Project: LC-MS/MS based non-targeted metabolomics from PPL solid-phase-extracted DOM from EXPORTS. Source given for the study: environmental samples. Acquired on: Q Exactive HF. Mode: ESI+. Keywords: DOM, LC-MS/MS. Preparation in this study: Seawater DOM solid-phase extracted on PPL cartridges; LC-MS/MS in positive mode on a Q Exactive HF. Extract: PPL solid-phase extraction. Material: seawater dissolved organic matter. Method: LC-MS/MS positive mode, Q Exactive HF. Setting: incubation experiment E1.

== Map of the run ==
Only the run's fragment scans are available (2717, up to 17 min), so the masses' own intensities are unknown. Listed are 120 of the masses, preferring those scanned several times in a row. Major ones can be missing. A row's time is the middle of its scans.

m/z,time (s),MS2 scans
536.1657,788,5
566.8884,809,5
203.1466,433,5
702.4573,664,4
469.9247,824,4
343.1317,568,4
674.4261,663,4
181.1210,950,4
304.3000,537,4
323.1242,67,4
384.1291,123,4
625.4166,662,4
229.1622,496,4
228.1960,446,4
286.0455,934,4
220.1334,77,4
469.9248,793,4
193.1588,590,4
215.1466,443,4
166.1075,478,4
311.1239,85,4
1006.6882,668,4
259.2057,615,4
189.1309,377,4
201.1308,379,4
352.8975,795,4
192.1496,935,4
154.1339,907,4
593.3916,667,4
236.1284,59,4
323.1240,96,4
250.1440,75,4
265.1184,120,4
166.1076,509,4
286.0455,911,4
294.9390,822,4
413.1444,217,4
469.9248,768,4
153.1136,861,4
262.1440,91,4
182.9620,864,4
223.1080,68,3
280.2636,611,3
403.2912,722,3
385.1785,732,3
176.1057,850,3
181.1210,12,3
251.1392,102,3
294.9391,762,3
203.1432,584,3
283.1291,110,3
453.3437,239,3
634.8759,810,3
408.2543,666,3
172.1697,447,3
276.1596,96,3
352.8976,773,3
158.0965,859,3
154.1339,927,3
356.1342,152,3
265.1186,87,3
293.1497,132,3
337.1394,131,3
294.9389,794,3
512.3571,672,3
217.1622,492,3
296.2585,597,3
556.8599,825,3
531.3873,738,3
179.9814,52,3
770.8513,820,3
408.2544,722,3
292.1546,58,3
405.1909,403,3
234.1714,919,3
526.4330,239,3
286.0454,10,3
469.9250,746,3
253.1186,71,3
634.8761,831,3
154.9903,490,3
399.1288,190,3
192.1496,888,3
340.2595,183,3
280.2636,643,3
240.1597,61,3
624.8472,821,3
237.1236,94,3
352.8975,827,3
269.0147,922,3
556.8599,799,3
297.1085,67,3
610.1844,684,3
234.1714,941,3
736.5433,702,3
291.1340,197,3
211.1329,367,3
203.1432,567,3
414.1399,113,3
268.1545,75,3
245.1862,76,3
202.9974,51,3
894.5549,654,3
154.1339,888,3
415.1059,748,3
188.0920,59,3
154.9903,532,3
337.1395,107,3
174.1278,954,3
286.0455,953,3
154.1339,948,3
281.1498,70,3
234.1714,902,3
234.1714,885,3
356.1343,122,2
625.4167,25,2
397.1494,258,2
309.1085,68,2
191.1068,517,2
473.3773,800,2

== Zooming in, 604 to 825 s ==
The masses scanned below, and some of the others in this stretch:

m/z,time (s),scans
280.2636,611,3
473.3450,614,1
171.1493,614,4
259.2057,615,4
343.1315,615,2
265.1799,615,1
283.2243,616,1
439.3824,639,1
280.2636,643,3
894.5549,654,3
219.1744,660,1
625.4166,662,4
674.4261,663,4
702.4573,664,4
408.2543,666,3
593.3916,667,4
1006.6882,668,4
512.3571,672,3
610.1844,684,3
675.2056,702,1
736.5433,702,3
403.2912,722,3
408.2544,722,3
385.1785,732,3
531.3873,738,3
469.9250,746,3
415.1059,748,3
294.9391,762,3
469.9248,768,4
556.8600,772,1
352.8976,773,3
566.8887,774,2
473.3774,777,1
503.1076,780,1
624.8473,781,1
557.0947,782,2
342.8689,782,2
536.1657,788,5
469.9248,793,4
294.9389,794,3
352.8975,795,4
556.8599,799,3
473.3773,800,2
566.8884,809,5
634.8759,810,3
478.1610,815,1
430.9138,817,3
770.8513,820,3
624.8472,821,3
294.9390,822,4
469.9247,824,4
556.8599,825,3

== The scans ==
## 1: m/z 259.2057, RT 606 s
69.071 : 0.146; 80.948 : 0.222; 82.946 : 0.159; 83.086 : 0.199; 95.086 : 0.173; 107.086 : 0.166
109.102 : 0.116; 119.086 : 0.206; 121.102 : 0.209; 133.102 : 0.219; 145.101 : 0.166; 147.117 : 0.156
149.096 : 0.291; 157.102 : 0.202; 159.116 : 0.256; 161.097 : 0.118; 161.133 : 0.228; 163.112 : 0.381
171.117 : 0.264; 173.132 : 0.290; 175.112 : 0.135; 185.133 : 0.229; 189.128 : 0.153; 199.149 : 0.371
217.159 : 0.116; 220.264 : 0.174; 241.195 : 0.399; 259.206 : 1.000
The ion is C18H27O+.
Fragment ions:
  69.071: C5H9+
  83.086: C6H11+
  95.086: C7H11+
  107.086: C8H11+
  109.102: C8H13+
  119.086: C9H11+
  121.102: C9H13+
  133.102: C10H13+
  145.101: C11H13+
  147.117: C11H15+
  149.096: C10H13O+
  157.102: C12H13+
  159.116: C12H15+
  161.097: C11H13O+ loss of C7H14
  161.133: C12H17+ loss of C6H10O
  163.112: C11H15O+ loss of C7H12
  171.117: C13H15+ loss of C5H12O
  173.132: C13H17+ loss of C5H10O
  175.112: C12H15O+ loss of C6H12
  185.133: C14H17+ loss of C4H10O
  189.128: C13H17O+ loss of C5H10
  199.149: C15H19+ loss of C3H8O
  217.159: C15H21O+ loss of C3H6
  241.195: C18H25+ loss of H2O
  259.206: C18H27O+ (precursor)

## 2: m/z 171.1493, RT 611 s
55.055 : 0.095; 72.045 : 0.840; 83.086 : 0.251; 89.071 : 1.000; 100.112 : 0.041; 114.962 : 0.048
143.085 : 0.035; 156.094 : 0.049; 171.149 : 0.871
Likely formula C9H18N2O ([M+H]+, ion C9H19N2O+).
Candidates for C9H18N2O [M+H]+, with the chance of each:
  3-Cyclohexyl-1,1-dimethylurea, CN(C)C(=O)NC1CCCCC1: 0.14
  something else: 0.86
Fragment ions:
  55.055: C4H7+
  72.045: C3H6NO+ loss of C6H13N
  83.086: C6H11+ loss of C3H8N2O
  89.071: C3H9N2O+ loss of C6H10
  100.112: C6H14N+ loss of C3H5NO
  171.149: C9H19N2O+ (precursor)

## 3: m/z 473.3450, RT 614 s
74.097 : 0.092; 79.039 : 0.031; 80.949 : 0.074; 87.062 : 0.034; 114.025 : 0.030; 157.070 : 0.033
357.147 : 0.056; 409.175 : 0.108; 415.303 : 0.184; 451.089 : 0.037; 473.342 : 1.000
Small ions: 79.039 C2H7O3+, 74.097 C4H12N+.

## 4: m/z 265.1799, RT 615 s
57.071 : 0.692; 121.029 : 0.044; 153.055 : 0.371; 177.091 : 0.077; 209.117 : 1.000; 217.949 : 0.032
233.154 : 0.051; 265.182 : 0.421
Tentatively Methyl 3,5-di-tert-butyl-4-hydroxybenzoate, COC(=O)c1cc(C(C)(C)C)c(O)c(C(C)(C)C)c1 (C16H24O3, [M+H]+).
Candidates for C16H24O3 [M+H]+, with the chance of each:
  Methyl 3,5-di-tert-butyl-4-hydroxybenzoate, COC(=O)c1cc(C(C)(C)C)c(O)c(C(C)(C)C)c1: 0.52
  something else: 0.48
Fragment ions:
  57.071: C4H9+
  121.029: C7H5O2+
  153.055: C8H9O3+
  177.091: C11H13O2+ loss of C5H12O
  209.117: C12H17O3+ loss of C4H8
  233.154: C15H21O2+ loss of CH4O
  265.182: C16H25O3+ (precursor)

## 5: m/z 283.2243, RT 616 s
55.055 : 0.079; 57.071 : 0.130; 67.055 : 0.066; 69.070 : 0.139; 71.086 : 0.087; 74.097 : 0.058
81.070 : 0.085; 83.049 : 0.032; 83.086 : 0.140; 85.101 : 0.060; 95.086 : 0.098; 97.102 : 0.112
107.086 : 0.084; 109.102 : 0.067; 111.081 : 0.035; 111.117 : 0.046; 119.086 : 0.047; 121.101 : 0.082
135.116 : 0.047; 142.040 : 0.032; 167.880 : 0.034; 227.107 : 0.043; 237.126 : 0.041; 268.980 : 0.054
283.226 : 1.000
[M+Na]+ of C15H32O3; a weak lead is 2-(2-undecoxyethoxy)ethanol, CCCCCCCCCCCOCCOCCO or something close to it. Another ion of the same compound would help confirm this.
Fragment ions:
  55.055: C4H7+
  57.071: C4H9+
  67.055: C5H7+
  69.070: C5H9+
  71.086: C5H11+
  81.070: C6H9+
  83.049: C5H7O+
  83.086: C6H11+
  85.101: C6H13+
  95.086: C7H11+
  97.102: C7H13+
  107.086: C8H11+
  109.102: C8H13+
  111.081: C7H11O+
  111.117: C8H15+
  121.101: C9H13+
  135.116: C10H15+
  283.226: C15H32NaO3+ (precursor)

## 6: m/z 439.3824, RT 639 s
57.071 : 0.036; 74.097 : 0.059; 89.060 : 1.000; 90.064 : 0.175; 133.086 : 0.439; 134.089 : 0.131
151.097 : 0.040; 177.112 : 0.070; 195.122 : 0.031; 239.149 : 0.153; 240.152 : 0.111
Likely formula C23H48O6 ([M+NH4]+, ion C23H52NO6+). The selected precursor is its M+1 isotope peak.

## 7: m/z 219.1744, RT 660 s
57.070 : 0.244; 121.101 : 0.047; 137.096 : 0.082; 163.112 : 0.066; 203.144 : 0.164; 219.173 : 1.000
Neutral losses: C4H8 to 163.112. Small ions: 163.112 C11H15O+, 121.101 C9H13+, 57.070 C4H9+.

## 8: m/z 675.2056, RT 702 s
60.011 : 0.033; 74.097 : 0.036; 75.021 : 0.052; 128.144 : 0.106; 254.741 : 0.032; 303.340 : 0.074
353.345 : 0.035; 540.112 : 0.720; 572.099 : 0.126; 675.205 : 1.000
Small ions: 128.144 C8H18N+, 74.097 C4H12N+.

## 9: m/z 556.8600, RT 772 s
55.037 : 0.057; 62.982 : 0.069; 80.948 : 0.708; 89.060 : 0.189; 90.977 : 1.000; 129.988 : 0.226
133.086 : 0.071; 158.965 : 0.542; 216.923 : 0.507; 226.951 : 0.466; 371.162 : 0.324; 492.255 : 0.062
Likely inorganic or metal-containing ion.

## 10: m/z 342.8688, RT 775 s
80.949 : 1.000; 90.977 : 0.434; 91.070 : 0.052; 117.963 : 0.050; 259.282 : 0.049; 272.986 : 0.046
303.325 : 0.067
Likely salt cluster ion: C3H3O6Cl2Na6+.

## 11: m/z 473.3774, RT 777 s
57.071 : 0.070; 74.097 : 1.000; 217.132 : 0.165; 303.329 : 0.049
Tentative formulas, best first: C26H53N2O3S+ 0.19. Small ions: 74.097 C4H12N+, 57.071 C4H9+.

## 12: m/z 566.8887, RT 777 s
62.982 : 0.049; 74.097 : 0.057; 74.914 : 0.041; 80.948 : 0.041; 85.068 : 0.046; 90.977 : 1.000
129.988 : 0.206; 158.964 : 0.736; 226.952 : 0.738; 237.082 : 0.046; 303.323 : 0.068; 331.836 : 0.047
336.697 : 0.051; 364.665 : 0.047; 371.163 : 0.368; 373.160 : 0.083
Likely salt cluster ion.

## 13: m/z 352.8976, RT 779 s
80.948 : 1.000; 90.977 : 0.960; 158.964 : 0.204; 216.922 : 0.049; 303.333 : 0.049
Likely inorganic or metal-containing ion.

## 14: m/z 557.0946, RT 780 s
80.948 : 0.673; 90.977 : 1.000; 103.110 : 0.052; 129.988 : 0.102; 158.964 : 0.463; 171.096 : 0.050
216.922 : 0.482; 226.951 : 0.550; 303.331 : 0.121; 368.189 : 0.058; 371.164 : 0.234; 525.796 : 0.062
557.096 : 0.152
Likely inorganic or metal-containing ion.

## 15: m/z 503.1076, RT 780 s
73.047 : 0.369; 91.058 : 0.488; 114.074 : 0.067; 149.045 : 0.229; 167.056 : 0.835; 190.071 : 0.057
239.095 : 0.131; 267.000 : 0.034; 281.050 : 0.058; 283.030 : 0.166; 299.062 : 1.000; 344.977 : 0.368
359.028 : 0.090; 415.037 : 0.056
Likely siloxane background ion.

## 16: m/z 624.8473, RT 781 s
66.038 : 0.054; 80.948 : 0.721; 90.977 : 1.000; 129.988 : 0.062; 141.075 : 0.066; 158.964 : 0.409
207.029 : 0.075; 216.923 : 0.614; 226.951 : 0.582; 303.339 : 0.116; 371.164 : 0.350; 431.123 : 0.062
Likely inorganic or metal-containing ion.

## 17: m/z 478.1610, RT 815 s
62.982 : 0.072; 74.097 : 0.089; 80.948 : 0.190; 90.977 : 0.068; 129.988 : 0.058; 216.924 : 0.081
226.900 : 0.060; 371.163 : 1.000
Tentative formulas, best first: C25H24N3O7+ 0.10. Small ions: 74.097 C4H12N+.

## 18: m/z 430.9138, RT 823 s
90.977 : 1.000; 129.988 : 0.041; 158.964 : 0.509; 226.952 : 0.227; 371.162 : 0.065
Likely salt cluster ion.

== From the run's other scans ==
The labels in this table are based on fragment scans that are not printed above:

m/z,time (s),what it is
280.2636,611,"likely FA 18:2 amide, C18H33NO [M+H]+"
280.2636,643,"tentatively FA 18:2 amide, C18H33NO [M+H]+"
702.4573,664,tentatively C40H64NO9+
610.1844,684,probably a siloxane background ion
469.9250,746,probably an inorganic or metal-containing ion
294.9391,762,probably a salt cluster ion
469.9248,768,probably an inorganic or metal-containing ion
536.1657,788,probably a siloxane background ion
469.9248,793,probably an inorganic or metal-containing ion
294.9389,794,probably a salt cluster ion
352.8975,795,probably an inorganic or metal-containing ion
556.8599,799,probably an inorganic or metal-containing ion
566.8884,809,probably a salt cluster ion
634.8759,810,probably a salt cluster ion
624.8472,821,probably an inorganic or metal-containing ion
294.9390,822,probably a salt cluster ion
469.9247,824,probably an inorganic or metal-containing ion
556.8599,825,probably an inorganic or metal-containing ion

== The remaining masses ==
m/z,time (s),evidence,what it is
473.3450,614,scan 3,unknown
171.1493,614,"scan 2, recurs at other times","probably C9H18N2O [M+H]+ (perhaps background, or a peak's tail)"
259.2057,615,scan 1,C18H27O+
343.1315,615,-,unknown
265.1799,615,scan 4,"tentatively Methyl 3,5-di-tert-butyl-4-hydroxybenzoate, C16H24O3 [M+H]+, usually a lab contaminant"
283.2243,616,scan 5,"tentatively 2-(2-undecoxyethoxy)ethanol or an isomer, C15H32O3 [M+Na]+, usually a lab contaminant"
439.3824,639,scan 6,perhaps an isotope peak of C23H52NO6+
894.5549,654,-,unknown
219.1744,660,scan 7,unknown
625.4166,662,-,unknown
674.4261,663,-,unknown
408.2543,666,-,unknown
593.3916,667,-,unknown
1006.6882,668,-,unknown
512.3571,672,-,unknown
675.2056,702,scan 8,unknown
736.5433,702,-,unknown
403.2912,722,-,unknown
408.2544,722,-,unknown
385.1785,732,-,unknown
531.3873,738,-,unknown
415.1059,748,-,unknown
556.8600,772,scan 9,probably an inorganic or metal-containing ion
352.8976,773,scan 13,probably an inorganic or metal-containing ion
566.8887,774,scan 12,probably a salt cluster ion
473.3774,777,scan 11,unknown
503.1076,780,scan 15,probably a siloxane background ion
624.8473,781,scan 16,probably an inorganic or metal-containing ion
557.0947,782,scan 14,probably an inorganic or metal-containing ion
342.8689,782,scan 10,probably a salt cluster ion
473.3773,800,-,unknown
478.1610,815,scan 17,unknown
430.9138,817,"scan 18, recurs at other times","probably a salt cluster ion (perhaps background, or a peak's tail)"
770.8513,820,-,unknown